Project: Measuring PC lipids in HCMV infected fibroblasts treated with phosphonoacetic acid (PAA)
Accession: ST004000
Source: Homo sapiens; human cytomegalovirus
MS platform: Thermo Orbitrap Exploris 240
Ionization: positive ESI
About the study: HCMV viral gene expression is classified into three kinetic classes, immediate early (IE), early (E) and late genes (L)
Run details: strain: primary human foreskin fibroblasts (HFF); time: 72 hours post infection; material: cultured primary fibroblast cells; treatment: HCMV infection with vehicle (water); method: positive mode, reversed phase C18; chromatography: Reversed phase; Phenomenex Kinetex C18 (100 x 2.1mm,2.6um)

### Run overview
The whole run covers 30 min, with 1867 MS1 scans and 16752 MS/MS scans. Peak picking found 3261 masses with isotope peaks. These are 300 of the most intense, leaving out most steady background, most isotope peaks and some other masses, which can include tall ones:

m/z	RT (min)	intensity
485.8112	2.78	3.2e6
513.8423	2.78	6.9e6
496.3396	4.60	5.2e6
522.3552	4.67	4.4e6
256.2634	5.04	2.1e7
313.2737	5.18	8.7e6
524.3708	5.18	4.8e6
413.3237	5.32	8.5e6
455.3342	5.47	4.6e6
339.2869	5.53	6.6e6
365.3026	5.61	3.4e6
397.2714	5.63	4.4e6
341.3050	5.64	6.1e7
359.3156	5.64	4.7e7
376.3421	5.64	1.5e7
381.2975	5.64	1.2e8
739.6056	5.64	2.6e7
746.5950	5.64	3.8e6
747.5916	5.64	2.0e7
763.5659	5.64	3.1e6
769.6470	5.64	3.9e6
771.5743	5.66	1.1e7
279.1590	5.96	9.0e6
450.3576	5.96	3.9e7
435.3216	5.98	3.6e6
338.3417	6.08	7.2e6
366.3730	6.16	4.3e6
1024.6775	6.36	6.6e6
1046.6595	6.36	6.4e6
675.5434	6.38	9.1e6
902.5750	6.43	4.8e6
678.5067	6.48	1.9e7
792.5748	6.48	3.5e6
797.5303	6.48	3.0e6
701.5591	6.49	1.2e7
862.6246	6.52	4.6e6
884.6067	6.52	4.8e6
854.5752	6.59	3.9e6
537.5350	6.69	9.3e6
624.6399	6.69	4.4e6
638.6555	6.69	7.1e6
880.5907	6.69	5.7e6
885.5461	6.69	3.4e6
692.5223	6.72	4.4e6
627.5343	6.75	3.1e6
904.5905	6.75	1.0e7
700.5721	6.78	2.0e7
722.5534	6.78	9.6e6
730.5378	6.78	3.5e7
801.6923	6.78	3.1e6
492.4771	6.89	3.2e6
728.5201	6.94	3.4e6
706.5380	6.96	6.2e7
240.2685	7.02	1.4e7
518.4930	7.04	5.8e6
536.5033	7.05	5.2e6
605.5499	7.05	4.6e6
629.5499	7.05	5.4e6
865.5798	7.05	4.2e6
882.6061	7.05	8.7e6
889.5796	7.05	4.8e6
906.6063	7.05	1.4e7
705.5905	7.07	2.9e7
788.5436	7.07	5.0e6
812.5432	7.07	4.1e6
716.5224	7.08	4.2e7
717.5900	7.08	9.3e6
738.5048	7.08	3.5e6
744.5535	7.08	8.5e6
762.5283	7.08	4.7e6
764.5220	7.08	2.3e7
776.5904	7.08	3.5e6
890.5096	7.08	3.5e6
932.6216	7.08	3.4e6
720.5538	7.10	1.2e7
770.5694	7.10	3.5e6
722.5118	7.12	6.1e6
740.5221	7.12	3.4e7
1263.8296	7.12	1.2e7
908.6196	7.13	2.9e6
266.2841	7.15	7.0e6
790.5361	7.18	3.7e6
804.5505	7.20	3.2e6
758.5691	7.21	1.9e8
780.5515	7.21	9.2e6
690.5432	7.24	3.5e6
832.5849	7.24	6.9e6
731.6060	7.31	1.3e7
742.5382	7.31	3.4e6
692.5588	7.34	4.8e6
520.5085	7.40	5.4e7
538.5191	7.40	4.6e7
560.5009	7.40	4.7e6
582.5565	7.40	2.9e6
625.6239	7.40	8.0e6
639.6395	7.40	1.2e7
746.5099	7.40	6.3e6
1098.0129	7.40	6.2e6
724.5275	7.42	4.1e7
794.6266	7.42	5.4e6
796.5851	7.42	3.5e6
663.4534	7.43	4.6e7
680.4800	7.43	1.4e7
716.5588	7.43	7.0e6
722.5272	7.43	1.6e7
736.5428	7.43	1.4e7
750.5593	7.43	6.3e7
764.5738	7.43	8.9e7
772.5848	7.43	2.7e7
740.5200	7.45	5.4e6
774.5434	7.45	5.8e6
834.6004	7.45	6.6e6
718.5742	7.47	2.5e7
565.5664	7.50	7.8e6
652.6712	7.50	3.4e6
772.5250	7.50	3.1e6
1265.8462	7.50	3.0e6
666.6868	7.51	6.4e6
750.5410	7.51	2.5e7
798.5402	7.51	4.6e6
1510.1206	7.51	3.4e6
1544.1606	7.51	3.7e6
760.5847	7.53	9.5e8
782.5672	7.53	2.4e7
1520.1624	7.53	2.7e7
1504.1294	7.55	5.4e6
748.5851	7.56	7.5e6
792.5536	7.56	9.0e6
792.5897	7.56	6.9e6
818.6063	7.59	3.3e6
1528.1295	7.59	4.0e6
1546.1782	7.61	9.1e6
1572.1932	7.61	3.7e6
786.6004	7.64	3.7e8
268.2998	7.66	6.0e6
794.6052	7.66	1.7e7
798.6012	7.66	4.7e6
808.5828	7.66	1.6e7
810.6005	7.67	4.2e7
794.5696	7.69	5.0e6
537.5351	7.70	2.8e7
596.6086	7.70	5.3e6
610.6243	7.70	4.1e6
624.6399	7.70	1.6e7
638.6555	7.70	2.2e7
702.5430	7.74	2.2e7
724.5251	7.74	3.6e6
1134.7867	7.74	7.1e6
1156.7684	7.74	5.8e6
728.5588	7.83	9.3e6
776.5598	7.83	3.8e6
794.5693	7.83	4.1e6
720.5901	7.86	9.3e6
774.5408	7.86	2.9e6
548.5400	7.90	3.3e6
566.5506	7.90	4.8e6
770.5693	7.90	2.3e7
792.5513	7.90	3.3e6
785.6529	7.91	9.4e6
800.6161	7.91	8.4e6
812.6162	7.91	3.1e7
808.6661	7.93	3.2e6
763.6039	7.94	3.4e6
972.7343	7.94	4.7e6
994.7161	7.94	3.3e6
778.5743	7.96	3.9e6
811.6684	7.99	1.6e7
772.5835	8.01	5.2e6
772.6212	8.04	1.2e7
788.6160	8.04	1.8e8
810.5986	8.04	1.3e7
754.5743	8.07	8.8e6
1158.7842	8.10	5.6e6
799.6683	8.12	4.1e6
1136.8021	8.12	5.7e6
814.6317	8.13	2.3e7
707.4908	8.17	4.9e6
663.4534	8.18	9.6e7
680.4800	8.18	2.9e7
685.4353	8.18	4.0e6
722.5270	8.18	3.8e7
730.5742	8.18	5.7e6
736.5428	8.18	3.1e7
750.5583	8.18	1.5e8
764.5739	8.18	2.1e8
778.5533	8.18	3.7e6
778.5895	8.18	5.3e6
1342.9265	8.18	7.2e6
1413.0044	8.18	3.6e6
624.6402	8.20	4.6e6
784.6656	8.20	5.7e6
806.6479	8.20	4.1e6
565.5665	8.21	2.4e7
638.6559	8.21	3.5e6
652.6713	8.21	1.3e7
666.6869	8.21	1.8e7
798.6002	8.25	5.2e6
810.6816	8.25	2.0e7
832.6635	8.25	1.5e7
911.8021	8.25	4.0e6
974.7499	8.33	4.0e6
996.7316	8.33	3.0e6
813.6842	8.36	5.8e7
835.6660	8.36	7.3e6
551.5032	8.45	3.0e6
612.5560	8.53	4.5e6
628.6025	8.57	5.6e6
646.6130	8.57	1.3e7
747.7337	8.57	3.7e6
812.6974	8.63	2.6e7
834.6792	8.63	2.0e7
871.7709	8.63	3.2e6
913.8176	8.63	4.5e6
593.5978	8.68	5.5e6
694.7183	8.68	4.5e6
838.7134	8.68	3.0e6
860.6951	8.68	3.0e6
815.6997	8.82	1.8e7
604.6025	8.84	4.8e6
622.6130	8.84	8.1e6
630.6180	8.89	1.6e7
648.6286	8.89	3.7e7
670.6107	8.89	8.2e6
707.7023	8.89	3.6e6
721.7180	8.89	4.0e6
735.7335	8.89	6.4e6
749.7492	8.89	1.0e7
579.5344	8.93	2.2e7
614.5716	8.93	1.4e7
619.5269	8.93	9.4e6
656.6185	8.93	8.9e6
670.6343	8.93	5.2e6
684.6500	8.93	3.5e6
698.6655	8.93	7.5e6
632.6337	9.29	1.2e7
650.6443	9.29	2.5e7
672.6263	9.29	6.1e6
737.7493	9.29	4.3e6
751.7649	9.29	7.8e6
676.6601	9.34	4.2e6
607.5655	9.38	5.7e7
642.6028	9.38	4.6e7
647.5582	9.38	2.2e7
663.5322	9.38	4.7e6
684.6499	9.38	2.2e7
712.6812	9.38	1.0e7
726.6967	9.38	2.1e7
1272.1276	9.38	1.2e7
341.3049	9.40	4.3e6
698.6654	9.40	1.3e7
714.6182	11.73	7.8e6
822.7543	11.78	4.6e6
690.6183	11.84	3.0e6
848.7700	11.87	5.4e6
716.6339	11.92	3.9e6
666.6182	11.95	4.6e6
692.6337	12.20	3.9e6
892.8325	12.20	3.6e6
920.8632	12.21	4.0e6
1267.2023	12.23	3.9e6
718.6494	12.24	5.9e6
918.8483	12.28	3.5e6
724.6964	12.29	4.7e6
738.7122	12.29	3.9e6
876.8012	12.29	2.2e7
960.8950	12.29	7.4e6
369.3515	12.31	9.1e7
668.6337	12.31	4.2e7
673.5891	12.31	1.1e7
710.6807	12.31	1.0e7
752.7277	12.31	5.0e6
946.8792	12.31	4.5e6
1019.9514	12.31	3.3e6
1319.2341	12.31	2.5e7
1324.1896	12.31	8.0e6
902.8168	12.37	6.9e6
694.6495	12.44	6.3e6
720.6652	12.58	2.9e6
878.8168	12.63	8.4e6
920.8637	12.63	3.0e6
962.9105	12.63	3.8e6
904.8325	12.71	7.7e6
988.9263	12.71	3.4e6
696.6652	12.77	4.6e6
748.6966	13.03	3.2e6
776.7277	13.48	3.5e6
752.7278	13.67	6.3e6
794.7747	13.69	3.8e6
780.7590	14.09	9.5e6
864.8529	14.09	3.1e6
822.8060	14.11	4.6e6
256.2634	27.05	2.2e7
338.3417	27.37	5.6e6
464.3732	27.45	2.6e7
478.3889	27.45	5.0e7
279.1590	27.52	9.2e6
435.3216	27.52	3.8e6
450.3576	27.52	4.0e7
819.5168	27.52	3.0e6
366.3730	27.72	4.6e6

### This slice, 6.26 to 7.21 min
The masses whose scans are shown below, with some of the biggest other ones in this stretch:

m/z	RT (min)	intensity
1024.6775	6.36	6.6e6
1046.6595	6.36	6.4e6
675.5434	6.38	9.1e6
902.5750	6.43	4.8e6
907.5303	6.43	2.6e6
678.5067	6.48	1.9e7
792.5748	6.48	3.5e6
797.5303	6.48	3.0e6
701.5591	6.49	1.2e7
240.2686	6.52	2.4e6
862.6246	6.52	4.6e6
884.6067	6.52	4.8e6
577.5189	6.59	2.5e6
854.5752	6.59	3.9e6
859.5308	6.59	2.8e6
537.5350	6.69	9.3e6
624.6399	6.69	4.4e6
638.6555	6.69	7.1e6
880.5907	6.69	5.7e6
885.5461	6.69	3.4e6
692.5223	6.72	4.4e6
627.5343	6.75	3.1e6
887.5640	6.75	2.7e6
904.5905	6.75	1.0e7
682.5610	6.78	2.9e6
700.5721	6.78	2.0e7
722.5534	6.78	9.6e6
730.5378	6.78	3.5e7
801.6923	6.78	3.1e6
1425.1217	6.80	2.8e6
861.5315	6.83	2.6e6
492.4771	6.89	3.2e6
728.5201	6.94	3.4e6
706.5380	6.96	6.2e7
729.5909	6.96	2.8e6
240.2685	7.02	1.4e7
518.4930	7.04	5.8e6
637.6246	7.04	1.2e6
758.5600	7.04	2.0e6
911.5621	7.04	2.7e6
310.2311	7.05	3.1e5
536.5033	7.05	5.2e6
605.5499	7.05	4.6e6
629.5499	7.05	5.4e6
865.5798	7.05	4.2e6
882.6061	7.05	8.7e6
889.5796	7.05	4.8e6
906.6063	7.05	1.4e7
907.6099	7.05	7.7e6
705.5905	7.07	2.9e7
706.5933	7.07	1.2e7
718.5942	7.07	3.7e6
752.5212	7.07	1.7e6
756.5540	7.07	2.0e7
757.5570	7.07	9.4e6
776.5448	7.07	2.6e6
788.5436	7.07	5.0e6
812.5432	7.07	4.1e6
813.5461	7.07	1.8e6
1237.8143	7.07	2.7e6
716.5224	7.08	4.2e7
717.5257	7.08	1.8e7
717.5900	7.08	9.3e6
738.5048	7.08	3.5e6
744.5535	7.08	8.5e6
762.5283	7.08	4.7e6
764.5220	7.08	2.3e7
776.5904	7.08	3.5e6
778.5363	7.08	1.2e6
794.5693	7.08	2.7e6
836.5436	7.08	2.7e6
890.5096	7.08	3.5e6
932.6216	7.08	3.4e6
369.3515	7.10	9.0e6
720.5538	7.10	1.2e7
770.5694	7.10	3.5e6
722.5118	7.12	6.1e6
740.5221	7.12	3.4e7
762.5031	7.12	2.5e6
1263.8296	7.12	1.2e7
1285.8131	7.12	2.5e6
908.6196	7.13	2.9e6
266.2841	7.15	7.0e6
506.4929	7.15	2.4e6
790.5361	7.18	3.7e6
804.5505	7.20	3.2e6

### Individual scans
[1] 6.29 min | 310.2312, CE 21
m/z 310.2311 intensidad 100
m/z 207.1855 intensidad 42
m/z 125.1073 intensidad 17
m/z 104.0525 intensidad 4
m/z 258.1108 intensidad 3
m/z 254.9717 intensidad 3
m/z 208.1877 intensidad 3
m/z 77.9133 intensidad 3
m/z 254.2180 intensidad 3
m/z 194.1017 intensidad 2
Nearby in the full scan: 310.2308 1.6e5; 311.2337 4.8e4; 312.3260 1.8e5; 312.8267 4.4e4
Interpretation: [M+H]+ of C17H31N3S; best candidate, uncertain: N,N'-dicyclohexylthiomorpholine-4-carboximidamide, C1CCC(N=C(NC2CCCCC2)N2CCSCC2)CC1.
Assigned peaks:
  310.2311 C17H32N3S+ (precursor)
  207.1855 C13H23N2+
  125.1073 C7H13N2+
  104.0525 C4H10NS+
Structure candidates for C17H31N3S [M+H]+, most likely first:
  0.56 N,N'-dicyclohexylthiomorpholine-4-carboximidamide, C1CCC(N=C(NC2CCCCC2)N2CCSCC2)CC1
  0.44 something else

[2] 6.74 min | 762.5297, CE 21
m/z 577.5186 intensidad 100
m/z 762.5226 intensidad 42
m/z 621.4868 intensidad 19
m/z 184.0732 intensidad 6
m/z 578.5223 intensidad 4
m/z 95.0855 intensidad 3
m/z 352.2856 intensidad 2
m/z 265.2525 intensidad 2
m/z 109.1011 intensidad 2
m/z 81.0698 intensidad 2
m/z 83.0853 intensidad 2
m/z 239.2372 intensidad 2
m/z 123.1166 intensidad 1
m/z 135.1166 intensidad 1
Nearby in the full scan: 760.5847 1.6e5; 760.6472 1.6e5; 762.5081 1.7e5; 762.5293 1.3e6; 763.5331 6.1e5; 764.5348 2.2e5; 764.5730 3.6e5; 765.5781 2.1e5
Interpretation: [M+H]+ of PS 34:1, C40H76NO10P (rule-based lipid annotation).
Assigned peaks:
  762.5226 C40H77NO10P+ (precursor)
  621.4868 C34H70O7P+
  577.5186 C37H69O4+

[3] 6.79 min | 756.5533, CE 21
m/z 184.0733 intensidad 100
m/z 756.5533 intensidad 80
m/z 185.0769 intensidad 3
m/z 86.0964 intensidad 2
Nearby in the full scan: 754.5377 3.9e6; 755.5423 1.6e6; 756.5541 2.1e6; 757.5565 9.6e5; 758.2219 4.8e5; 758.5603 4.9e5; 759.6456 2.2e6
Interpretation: Ion C42H79NO8P+, likely [M+H]+ of C42H78NO8P; structure open. Class: Glycerophospholipids.
Assigned peaks:
  756.5533 C42H79NO8P+ (precursor)
  184.0733 C5H15NO4P+

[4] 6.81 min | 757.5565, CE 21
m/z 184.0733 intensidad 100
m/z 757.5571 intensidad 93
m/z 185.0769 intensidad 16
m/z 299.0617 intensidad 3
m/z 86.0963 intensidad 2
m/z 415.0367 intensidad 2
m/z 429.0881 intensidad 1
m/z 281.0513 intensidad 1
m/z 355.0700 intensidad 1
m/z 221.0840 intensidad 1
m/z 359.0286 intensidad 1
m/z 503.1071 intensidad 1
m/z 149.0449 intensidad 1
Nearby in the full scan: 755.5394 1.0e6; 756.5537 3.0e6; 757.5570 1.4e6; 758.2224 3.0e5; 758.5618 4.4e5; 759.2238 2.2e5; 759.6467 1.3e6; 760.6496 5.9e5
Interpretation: Probably PC 34:3, C42H78NO8P, as [M+H]+. What was isolated is the M+1 isotope of that ion.

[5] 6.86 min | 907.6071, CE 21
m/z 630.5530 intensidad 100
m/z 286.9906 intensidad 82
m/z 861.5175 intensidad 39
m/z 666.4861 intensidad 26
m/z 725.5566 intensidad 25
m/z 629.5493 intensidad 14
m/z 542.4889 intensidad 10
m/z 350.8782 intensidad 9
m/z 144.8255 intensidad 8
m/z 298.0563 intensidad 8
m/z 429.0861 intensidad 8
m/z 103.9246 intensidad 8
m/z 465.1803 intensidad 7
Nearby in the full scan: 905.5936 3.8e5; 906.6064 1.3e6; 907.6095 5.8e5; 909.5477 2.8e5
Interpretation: Best ion formula, uncertain: C47H89NO13P+. Class: Glycerophospholipids. What was isolated is the M+1 isotope of that ion.

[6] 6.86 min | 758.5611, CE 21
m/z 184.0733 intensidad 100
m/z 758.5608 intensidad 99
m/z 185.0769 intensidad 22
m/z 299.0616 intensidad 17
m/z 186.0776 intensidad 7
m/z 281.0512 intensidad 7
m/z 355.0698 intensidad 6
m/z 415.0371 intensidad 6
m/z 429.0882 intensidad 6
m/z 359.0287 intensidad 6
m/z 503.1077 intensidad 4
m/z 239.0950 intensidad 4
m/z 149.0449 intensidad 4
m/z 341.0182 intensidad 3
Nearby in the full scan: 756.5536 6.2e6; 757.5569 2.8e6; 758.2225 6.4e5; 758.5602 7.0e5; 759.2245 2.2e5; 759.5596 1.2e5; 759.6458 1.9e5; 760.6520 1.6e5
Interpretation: Probably PC 34:3, C42H78NO8P, as [M+H]+. What was isolated is the M+2 isotope of that ion. The spectrum may be mixed.

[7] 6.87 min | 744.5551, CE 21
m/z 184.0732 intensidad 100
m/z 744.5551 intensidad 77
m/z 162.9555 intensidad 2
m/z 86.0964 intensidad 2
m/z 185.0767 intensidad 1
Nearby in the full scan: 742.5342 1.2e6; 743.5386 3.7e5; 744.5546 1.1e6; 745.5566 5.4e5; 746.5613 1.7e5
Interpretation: Ion C41H79NO8P+, likely [M+H]+ of C41H78NO8P; structure open. Class: Glycerophospholipids.
Assigned peaks:
  744.5551 C41H79NO8P+ (precursor)
  184.0732 C5H15NO4P+

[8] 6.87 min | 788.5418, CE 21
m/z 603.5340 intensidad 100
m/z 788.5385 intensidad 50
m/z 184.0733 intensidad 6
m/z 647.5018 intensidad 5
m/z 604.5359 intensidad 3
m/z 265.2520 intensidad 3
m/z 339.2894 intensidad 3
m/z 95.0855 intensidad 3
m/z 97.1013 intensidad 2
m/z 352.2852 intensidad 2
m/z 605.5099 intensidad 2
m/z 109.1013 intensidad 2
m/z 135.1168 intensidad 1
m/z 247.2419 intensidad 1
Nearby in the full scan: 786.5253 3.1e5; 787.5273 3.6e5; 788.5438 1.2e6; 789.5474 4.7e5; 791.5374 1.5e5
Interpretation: phosphatidylserine; PS 36:2; C42H78NO10P; [M+H]+.
Assigned peaks:
  788.5385 C42H79NO10P+ (precursor)
  647.5018 C36H72O7P+
  603.5340 C39H71O4+

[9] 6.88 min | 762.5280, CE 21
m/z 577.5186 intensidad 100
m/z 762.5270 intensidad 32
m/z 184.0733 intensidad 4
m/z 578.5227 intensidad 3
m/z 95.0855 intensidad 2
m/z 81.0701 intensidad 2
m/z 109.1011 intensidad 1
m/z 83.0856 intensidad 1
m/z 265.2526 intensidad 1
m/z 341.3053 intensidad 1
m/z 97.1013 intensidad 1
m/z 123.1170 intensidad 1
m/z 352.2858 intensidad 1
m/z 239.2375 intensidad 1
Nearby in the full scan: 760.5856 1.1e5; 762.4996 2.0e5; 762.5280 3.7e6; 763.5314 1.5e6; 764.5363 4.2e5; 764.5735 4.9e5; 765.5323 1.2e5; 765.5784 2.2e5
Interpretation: Fragments are those of a phosphatidylserine. Mass fits PS 34:1, C40H76NO10P, as [M+H]+. Only the total of carbons and double bonds is known.
Assigned peaks:
  762.5270 C40H77NO10P+ (precursor)
  577.5186 C37H69O4+

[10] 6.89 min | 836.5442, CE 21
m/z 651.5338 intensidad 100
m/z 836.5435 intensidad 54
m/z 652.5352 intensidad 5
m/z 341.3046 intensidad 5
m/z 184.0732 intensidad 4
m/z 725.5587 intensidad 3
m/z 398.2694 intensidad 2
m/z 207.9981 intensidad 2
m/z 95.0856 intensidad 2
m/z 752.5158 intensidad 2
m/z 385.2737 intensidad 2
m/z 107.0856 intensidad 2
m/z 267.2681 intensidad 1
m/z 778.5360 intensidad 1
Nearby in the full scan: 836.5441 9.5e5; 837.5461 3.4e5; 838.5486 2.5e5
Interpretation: Level 3: PS 40:6 | C46H78NO10P | [M+H]+.
Assigned peaks:
  836.5435 C46H79NO10P+ (precursor)
  341.3046 C21H41O3+

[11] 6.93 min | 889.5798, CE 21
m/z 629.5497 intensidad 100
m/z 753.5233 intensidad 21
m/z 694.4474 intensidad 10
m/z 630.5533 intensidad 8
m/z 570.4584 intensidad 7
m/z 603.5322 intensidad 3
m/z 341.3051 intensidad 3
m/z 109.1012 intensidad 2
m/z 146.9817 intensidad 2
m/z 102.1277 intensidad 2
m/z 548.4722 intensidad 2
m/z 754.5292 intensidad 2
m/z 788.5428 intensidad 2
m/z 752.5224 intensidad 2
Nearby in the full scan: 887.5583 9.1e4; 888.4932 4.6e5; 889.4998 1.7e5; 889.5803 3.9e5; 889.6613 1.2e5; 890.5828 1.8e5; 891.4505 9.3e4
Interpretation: Lipid PI 38:3 (C47H85O13P, [M+H]+); chains and positions are not fixed.
Assigned peaks:
  753.5233 C46H74O6P+
  629.5497 C41H73O4+

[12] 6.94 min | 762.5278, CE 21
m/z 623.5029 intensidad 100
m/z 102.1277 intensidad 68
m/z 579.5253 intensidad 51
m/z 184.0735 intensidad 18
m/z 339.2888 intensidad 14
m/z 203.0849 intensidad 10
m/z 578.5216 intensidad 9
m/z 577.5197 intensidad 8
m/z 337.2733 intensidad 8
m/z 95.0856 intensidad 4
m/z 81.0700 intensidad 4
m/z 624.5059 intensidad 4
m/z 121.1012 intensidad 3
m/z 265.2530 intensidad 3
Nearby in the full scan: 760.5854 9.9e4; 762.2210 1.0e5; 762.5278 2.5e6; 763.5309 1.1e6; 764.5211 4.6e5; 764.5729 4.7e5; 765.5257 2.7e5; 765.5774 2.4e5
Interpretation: Ion C40H77NO10P+, likely [M+H]+ of C40H76NO10P; structure open. Class: Glycerophospholipids.
Assigned peaks:
  623.5029 C37H70NO4P+•
  577.5197 C37H69O4+
  339.2888 C21H39O3+
  337.2733 C21H37O3+
  203.0849 C16H11+
  184.0735 C5H15NO4P+
  102.1277 C6H16N+
  95.0856 C7H11+
  81.0700 C6H9+

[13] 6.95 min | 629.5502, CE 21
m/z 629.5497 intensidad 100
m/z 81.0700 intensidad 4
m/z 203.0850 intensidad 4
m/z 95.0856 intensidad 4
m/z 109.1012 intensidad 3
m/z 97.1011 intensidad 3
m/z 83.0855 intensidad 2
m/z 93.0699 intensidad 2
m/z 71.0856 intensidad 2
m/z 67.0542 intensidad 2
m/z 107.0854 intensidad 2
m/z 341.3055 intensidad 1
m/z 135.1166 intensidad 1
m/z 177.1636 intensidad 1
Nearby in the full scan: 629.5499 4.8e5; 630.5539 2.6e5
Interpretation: Best ion formula, uncertain: C41H73O4+.
Assigned peaks:
  629.5497 C41H73O4+ (precursor)
  341.3055 C21H41O3+
  177.1636 C13H21+
  135.1166 C10H15+
  109.1012 C8H13+
  107.0854 C8H11+
  97.1011 C7H13+
  95.0856 C7H11+
  93.0699 C7H9+
  83.0855 C6H11+
  81.0700 C6H9+
  71.0856 C5H11+
  67.0542 C5H7+

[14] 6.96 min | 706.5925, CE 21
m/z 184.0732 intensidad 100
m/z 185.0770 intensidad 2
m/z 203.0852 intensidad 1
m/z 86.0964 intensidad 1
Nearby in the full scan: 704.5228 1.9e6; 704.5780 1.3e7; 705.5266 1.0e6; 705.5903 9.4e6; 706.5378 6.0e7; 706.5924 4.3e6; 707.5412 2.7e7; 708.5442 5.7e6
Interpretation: Best ion formula, uncertain: C39H82N2O6P+. What was isolated is the M+1 isotope of that ion. The spectrum may be mixed.

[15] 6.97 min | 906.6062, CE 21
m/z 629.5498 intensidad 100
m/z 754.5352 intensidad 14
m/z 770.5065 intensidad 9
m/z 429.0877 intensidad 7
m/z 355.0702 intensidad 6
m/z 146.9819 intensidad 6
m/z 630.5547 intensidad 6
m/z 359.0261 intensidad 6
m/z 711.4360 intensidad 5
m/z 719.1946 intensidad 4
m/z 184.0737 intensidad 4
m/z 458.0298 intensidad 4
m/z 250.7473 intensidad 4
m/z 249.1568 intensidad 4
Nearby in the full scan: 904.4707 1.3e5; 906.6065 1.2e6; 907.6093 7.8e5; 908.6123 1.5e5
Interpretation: Elutes with scan 11, and the two masses fit one molecule, C47H85O13P, as [M+H]+ there and [M+NH4]+ here. The ion is then C47H89NO13P+.
Assigned peaks:
  629.5498 C41H73O4+
  184.0737 C5H15NO4P+

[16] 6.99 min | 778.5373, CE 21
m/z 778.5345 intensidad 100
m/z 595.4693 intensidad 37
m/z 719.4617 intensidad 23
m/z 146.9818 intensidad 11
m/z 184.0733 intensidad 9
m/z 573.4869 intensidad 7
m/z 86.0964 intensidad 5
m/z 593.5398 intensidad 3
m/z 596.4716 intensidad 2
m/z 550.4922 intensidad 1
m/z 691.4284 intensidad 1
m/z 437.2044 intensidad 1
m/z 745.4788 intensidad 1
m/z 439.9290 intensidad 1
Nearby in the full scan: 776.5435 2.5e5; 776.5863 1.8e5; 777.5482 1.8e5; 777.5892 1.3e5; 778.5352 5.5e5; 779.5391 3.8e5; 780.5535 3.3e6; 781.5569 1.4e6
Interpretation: This mass peaks at the same time as that of scan 3, and together they fit one molecule, C42H78NO8P, as [M+H]+ there and [M+Na]+ here. The ion is then C42H78NNaO8P+.
Assigned peaks:
  778.5345 C42H78NNaO8P+ (precursor)
  719.4617 C39H69NaO8P+
  573.4869 C37H65O4+
  146.9818 C2H5NaO4P+
  86.0964 C5H12N+

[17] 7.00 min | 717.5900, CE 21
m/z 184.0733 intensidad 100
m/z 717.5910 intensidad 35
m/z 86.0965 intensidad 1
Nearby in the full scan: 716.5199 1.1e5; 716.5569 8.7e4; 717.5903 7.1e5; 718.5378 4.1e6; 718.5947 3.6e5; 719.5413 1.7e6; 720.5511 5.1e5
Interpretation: Ion C40H82N2O6P+, likely [M+H]+ of C40H81N2O6P; structure open. Class: Sphingolipids.
Assigned peaks:
  717.5910 C40H82N2O6P+ (precursor)
  184.0733 C5H15NO4P+

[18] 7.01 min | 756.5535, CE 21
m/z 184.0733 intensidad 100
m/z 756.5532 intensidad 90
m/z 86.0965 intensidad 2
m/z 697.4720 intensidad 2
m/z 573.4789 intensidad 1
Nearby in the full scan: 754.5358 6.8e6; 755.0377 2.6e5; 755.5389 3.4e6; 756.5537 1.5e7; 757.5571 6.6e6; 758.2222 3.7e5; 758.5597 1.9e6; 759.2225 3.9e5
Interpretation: Ion C42H79NO8P+, likely [M+H]+ of C42H78NO8P; structure open. Class: Glycerophospholipids.
Assigned peaks:
  756.5532 C42H79NO8P+ (precursor)
  184.0733 C5H15NO4P+

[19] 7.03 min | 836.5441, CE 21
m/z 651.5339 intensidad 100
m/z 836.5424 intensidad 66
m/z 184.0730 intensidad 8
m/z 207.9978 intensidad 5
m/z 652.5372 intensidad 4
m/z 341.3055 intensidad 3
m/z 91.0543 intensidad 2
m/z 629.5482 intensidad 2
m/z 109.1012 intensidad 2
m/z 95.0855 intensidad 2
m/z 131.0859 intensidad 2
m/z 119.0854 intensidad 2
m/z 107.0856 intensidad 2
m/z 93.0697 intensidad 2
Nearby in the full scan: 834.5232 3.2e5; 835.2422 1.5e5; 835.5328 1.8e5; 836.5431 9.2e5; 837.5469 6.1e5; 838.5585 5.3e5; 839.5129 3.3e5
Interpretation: Fragments are those of a phosphatidylserine. Mass fits PS 40:6, C46H78NO10P, as [M+H]+.

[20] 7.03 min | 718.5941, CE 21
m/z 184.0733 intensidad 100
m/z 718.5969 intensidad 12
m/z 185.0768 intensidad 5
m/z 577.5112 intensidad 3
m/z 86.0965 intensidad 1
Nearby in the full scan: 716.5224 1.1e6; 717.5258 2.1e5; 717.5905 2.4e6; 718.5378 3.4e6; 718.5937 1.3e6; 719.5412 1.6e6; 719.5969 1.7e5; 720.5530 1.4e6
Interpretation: Lipid SM 35:1;O2 (C40H81N2O6P, [M+H]+); chains and positions are not fixed. What was isolated is the M+1 isotope of that ion. The spectrum may be mixed.

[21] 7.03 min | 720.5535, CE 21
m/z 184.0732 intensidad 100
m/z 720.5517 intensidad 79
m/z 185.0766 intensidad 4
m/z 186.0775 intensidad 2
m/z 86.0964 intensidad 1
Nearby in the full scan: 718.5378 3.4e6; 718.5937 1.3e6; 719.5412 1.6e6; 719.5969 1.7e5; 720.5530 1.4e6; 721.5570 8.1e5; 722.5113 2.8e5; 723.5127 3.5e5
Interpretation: Lipid PC 31:0 (C39H78NO8P, [M+H]+); chains and positions are not fixed.
Assigned peaks:
  720.5517 C39H79NO8P+ (precursor)
  184.0732 C5H15NO4P+

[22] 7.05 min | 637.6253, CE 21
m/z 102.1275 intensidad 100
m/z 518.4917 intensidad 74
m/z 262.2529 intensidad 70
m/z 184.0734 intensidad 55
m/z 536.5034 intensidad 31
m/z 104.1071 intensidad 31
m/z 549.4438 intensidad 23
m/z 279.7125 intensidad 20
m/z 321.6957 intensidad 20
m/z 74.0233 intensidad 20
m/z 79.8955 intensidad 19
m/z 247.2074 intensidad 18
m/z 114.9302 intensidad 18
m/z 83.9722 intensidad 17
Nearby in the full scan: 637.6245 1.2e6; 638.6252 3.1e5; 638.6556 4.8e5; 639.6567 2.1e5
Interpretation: Formula candidates: C40H81N2O3+ 0.28.

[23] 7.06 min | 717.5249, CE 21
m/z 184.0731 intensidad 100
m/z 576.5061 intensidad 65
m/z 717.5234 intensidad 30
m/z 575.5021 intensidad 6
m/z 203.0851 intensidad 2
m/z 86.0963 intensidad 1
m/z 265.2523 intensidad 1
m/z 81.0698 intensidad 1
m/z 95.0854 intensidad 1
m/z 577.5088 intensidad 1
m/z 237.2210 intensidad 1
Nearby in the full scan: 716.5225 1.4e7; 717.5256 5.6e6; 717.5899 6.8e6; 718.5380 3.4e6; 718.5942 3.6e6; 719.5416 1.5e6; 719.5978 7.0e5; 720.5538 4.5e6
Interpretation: The ion is C39H75NO8P+. Class: Glycerophospholipids. What was isolated is the M+1 isotope of that ion. The spectrum may be mixed.

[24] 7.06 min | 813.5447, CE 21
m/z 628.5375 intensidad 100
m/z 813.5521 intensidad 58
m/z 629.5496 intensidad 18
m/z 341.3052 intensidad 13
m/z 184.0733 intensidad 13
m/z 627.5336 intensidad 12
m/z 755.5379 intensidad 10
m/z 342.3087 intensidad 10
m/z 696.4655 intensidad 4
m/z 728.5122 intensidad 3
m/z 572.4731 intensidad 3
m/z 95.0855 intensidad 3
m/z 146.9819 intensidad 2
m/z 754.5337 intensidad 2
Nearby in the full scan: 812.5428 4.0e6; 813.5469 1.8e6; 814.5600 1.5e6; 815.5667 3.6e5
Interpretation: Best ion formula, uncertain: C44H79NO10P+. What was isolated is the M+1 isotope of that ion.

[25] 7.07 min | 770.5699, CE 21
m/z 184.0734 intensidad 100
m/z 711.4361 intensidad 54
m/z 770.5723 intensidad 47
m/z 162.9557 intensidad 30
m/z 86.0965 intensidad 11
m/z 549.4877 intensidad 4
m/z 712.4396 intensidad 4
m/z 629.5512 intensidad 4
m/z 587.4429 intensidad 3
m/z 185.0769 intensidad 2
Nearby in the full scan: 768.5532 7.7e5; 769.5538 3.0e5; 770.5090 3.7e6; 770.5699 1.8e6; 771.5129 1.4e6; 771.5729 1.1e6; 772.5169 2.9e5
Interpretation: Best ion formula, uncertain: C43H81NO8P+. The spectrum may be mixed.
Assigned peaks:
  770.5723 C43H81NO8P+ (precursor)
  549.4877 C35H65O4+
  184.0734 C5H15NO4P+
  86.0965 C5H12N+

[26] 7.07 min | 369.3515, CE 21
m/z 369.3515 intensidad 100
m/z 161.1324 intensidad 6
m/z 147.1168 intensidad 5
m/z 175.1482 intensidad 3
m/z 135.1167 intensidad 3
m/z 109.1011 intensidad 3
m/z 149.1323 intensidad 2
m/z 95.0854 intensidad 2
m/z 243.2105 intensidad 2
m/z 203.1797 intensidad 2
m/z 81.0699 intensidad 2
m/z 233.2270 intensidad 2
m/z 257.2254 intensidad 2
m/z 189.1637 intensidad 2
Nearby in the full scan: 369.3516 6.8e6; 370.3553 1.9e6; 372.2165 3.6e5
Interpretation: The ion is C27H45+. Class: Steroids and steroid derivatives.
Assigned peaks:
  369.3515 C27H45+ (precursor)
  257.2254 C19H29+
  243.2105 C18H27+
  233.2270 C17H29+
  203.1797 C15H23+
  189.1637 C14H21+
  175.1482 C13H19+
  161.1324 C12H17+
  149.1323 C11H17+
  147.1168 C11H15+
  135.1167 C10H15+
  109.1011 C8H13+
  95.0854 C7H11+
  81.0699 C6H9+

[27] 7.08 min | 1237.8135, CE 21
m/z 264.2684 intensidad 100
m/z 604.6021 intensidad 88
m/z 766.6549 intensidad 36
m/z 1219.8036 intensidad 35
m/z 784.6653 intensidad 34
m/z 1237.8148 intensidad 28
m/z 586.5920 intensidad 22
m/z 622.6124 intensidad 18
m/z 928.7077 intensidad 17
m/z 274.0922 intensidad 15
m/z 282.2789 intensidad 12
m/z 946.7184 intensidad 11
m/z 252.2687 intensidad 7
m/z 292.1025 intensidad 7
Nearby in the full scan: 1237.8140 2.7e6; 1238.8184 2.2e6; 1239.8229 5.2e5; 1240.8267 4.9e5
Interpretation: Ion C63H117N2O21+, likely [M+H]+ of C63H116N2O21; structure open. Class: Sphingolipids.
Assigned peaks:
  1237.8148 C63H117N2O21+ (precursor)
  1219.8036 C63H115N2O20+
  946.7184 C52H100NO13+
  928.7077 C52H98NO12+
  784.6653 C46H90NO8+
  766.6549 C46H88NO7+
  292.1025 C11H18NO8+
  282.2789 C18H36NO+
  274.0922 C11H16NO7+
  264.2684 C18H34N+
  252.2687 C17H34N+
Structure candidates for C63H116N2O21 [M+H]+, most likely first:
  0.45 GM3 d18:1/22:0, CCCCCCCCCCCCCC=CC(O)C(COC1OC(CO)C(OC2OC(CO)C(O)C(OC3(C(=O)O)CC(O)C(NC(C)=O)C(C(O)C(O)CO)O3)C2O)C(O)C1O)NC(=O)CCCCCCCCCCCCCCCCCCCCC
  0.55 something else

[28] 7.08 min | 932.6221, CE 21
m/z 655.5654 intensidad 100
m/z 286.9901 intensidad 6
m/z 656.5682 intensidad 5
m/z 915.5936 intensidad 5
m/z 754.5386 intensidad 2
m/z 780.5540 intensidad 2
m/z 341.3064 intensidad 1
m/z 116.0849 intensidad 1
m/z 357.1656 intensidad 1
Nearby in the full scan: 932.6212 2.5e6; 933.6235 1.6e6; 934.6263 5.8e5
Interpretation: Lipid: PI 40:4 (C49H87O13P, [M+NH4]+).
Assigned peaks:
  915.5936 C49H88O13P+
  655.5654 C43H75O4+

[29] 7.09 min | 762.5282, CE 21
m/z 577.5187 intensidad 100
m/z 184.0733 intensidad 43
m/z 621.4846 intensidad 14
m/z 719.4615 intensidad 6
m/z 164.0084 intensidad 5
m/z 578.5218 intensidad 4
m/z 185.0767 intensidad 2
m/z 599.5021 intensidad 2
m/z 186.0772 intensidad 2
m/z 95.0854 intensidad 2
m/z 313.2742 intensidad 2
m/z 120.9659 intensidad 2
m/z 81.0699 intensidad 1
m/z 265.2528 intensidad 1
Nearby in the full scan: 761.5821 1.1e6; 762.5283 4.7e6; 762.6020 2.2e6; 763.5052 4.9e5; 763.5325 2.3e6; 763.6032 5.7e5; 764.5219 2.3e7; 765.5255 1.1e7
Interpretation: Level 3: PS 34:1 | C40H76NO10P | [M+H]+.
Assigned peaks:
  621.4846 C34H70O7P+
  577.5187 C37H69O4+

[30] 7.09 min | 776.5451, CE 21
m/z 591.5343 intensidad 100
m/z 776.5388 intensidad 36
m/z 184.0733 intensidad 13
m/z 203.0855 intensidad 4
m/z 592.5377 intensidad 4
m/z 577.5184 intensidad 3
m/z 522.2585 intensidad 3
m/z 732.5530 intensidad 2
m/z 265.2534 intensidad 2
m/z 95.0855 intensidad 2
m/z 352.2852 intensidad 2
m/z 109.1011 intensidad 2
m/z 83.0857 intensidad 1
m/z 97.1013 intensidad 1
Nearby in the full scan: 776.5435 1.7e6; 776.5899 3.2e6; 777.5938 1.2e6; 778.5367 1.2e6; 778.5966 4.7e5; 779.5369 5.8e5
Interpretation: Ion C41H79NO10P+, likely [M+H]+ of C41H78NO10P; structure open. Class: Glycerophospholipids.
Assigned peaks:
  776.5388 C41H79NO10P+ (precursor)
  591.5343 C38H71O4+
  203.0855 C16H11+
  184.0733 C5H15NO4P+

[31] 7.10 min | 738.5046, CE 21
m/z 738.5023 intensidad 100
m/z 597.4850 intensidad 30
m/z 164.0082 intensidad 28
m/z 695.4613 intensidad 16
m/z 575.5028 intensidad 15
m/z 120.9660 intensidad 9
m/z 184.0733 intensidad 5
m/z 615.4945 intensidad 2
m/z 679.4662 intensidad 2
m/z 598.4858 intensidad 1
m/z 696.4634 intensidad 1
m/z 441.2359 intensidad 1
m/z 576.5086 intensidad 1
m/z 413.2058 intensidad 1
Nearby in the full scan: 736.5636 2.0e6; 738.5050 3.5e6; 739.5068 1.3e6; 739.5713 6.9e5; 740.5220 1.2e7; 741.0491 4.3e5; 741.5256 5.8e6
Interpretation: The ion is C39H74NNaO8P+. Class: Glycerophospholipids.
Assigned peaks:
  738.5023 C39H74NNaO8P+ (precursor)
  695.4613 C37H69NaO8P+
  679.4662 C37H69NaO7P+
  615.4945 C37H68NaO5+
  597.4850 C37H66NaO4+
  575.5028 C37H67O4+
  164.0082 C2H8NNaO4P+

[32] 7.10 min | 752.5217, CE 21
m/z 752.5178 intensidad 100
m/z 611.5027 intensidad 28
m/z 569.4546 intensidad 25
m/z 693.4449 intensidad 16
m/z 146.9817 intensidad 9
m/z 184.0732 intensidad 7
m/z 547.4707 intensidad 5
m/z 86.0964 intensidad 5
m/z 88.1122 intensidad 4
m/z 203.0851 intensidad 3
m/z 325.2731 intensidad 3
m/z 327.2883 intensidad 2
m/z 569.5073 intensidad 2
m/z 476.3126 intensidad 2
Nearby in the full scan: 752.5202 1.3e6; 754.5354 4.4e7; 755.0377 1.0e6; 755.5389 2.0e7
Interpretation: The ion is C40H76NNaO8P+. Class: Glycerophospholipids. Another ion of the same compound would help confirm this.
Assigned peaks:
  752.5178 C40H76NNaO8P+ (precursor)
  693.4449 C37H67NaO8P+
  476.3126 C24H47NO6P+
  327.2883 C20H39O3+
  325.2731 C20H37O3+
  203.0851 C16H11+
  146.9817 C2H5NaO4P+
  88.1122 C5H14N+
  86.0964 C5H12N+

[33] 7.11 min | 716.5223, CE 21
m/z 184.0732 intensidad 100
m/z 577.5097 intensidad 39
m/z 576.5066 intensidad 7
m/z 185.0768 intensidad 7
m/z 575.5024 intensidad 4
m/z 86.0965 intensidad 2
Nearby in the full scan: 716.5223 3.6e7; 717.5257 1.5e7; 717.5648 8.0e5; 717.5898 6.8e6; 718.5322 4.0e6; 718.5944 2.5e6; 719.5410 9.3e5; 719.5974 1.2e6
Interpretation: The ion is C39H75NO8P+. Class: Glycerophospholipids.
Assigned peaks:
  184.0732 C5H15NO4P+

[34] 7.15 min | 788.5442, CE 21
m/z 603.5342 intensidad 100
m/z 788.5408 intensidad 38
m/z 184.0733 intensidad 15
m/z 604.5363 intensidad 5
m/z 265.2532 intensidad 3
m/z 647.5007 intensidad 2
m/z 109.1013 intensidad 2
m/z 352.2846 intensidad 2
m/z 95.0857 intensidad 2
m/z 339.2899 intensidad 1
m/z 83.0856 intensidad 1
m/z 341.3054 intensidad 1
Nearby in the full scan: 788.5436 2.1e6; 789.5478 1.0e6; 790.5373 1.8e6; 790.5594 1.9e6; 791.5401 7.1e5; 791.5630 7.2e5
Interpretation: phosphatidylserine; PS 36:2; C42H78NO10P; [M+H]+.
Assigned peaks:
  788.5408 C42H79NO10P+ (precursor)
  603.5342 C39H71O4+

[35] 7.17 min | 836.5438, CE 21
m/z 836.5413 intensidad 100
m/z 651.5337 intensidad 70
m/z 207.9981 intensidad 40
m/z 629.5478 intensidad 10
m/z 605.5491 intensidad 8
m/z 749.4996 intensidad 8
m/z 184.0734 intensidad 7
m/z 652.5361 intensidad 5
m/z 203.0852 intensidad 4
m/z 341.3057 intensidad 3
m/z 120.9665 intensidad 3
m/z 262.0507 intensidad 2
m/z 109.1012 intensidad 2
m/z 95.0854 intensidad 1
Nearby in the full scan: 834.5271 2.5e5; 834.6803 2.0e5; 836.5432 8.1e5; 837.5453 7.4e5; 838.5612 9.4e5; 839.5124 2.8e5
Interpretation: PS 40:6, C46H78NO10P, [M+H]+; phosphatidylserine by its class-specific fragments.
Assigned peaks:
  836.5413 C46H79NO10P+ (precursor)
  605.5491 C39H73O4+
  341.3057 C21H41O3+
  203.0852 C16H11+

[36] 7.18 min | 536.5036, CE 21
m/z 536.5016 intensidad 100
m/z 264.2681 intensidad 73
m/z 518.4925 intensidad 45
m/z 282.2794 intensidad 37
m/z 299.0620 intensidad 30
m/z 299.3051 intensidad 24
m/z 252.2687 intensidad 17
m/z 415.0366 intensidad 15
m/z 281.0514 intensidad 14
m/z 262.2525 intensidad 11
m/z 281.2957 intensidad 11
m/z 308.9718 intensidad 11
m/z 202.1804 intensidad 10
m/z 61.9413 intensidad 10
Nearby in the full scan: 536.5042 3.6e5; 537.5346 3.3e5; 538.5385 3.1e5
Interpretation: The fragments point to ceramide: Cer 18:1;O2/16:1, C34H65NO3, [M+H]+.
Assigned peaks:
  536.5016 C34H66NO3+ (precursor)
  518.4925 C34H64NO2+
  282.2794 C18H36NO+
  264.2681 C18H34N+
  262.2525 C18H32N+
  252.2687 C17H34N+
  202.1804 C11H24NO2+

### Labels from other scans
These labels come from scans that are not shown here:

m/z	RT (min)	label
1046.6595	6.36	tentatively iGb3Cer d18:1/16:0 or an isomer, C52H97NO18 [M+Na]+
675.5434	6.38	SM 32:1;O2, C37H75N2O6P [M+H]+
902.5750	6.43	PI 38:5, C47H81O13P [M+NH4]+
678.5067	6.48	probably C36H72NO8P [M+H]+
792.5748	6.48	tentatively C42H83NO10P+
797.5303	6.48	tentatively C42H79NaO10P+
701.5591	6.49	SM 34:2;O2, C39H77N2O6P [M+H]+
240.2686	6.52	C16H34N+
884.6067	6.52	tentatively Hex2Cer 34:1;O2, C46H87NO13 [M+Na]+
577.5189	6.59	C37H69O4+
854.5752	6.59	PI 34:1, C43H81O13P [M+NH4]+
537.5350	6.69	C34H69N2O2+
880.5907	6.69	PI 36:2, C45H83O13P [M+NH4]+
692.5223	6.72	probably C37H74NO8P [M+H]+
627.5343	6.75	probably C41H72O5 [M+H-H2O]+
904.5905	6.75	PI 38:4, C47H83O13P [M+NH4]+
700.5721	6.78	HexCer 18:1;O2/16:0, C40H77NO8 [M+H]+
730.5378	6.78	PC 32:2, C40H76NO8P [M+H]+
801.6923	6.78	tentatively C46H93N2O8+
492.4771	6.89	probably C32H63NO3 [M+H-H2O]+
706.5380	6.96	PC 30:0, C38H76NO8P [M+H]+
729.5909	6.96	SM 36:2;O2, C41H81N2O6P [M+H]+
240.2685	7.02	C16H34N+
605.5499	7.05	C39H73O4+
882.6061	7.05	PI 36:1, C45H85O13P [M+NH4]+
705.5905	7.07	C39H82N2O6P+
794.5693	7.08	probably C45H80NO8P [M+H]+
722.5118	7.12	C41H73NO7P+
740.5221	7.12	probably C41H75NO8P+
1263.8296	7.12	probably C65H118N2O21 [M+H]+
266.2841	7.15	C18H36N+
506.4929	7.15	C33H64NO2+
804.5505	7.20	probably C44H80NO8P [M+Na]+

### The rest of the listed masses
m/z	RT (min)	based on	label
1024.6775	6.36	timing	probably [M+H]+ of the molecule that gives 1046.6595 (tentatively iGb3Cer d18:1/16:0 or an isomer)
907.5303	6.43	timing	probably [M+Na]+ of the molecule that gives 902.5750 (PI 38:5)
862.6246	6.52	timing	probably [M+H]+ of the molecule that gives 884.6067 (tentatively Hex2Cer 34:1;O2)
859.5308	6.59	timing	probably [M+Na]+ of the molecule that gives 854.5752 (PI 34:1)
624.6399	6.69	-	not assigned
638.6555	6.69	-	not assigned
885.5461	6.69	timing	probably [M+Na]+ of the molecule that gives 880.5907 (PI 36:2)
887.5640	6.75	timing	probably [M+H]+ of the molecule that gives 904.5905 (PI 38:4)
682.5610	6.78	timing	probably [M+H-H2O]+ of the molecule that gives 700.5721 (HexCer 18:1;O2/16:0)
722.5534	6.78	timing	probably [M+Na]+ of the molecule that gives 700.5721 (HexCer 18:1;O2/16:0)
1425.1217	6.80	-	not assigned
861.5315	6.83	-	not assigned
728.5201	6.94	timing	probably [M+Na]+ of the molecule that gives 706.5380 (PC 30:0)
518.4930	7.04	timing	probably [M+H-H2O]+ of the molecule that gives 536.5033 (Cer 18:1;O2/16:1)
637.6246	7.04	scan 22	not assigned
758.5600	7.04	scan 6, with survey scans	probably an isotope peak of 756.5540
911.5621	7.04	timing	probably [M+Na]+ of the molecule that gives 889.5796 (PI 38:3)
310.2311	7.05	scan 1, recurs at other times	tentatively N,N'-dicyclohexylthiomorpholine-4-carboximidamide, C17H31N3S [M+H]+ (perhaps background, or a peak's tail)
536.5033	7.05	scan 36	Cer 18:1;O2/16:1, C34H65NO3 [M+H]+
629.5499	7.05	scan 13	tentatively C41H73O4+
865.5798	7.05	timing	probably [M+H]+ of the molecule that gives 882.6061 (PI 36:1)
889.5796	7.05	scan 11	PI 38:3, C47H85O13P [M+H]+
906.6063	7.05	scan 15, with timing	probably [M+NH4]+ of the molecule that gives 889.5796 (PI 38:3)
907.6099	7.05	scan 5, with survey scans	probably an isotope peak of 906.6063
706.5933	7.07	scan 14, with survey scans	probably an isotope peak of 705.5905
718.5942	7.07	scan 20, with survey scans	probably an isotope peak of 717.5900
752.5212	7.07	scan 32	probably C40H76NNaO8P+
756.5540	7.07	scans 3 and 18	probably C42H78NO8P [M+H]+
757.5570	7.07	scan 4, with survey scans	probably an isotope peak of 756.5540
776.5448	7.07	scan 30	probably C41H78NO10P [M+H]+
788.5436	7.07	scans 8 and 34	PS 36:2, C42H78NO10P [M+H]+
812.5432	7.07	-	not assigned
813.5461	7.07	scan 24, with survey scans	probably an isotope peak of 812.5432
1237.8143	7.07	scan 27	probably C63H116N2O21 [M+H]+
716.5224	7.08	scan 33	C39H75NO8P+
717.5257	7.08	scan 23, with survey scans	probably an isotope peak of 716.5224
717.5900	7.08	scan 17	probably C40H81N2O6P [M+H]+
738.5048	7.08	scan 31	C39H74NNaO8P+
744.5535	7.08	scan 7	probably C41H78NO8P [M+H]+
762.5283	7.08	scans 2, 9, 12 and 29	PS 34:1, C40H76NO10P [M+H]+
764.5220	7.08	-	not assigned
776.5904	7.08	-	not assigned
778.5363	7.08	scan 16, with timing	probably [M+Na]+ of the molecule that gives 756.5540 (C42H78NO8P)
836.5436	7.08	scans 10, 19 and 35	PS 40:6, C46H78NO10P [M+H]+
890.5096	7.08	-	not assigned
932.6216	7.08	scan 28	PI 40:4, C49H87O13P [M+NH4]+
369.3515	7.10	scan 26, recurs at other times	C27H45+ (perhaps background, or a peak's tail)
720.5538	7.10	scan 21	PC 31:0, C39H78NO8P [M+H]+
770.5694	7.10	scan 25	tentatively C43H81NO8P+ (the spectrum may be mixed)
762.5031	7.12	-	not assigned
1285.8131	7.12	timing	probably [M+Na]+ of the molecule that gives 1263.8296 (C65H118N2O21)
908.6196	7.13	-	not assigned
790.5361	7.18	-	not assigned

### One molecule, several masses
- At 6.36 min, 2 masses probably come from one molecule, tentatively iGb3Cer d18:1/16:0 or an isomer (C52H97NO18): 1046.6595 [M+Na]+ and 1024.6775 [M+H]+.
- At 6.43 min, 2 masses probably come from one molecule, PI 38:5 (C47H81O13P): 902.5750 [M+NH4]+ and 907.5303 [M+Na]+.
- At 6.52 min, 2 masses probably come from one molecule, tentatively Hex2Cer 34:1;O2 (C46H87NO13): 884.6067 [M+Na]+ and 862.6246 [M+H]+.
- At 6.59 min, 2 masses probably come from one molecule, PI 34:1 (C43H81O13P): 854.5752 [M+NH4]+ and 859.5308 [M+Na]+.
- At 6.69 min, 2 masses probably come from one molecule, PI 36:2 (C45H83O13P): 880.5907 [M+NH4]+ and 885.5461 [M+Na]+.
- At 6.75 min, 2 masses probably come from one molecule, PI 38:4 (C47H83O13P): 904.5905 [M+NH4]+ and 887.5640 [M+H]+.
- At 6.78 min, 3 masses probably come from one molecule, HexCer 18:1;O2/16:0 (C40H77NO8): 700.5721 [M+H]+, 722.5534 [M+Na]+ and 682.5610 [M+H-H2O]+.
- At 6.96 min, 2 masses probably come from one molecule, PC 30:0 (C38H76NO8P): 706.5380 [M+H]+ and 728.5201 [M+Na]+.
- At 7.05 min, 2 masses probably come from one molecule, Cer 18:1;O2/16:1 (C34H65NO3): 536.5033 [M+H]+ and 518.4930 [M+H-H2O]+.
- At 7.05 min, 3 masses probably come from one molecule, PI 38:3 (C47H85O13P): 889.5796 [M+H]+, 911.5621 [M+Na]+ and 906.6063 [M+NH4]+.
- At 7.05 min, 2 masses probably come from one molecule, PI 36:1 (C45H85O13P): 882.6061 [M+NH4]+ and 865.5798 [M+H]+.
- At 7.07 min, 2 masses probably come from one molecule, C42H78NO8P: 756.5540 [M+H]+ and 778.5363 [M+Na]+.
- At 7.12 min, 2 masses probably come from one molecule, C65H118N2O21: 1263.8296 [M+H]+ and 1285.8131 [M+Na]+.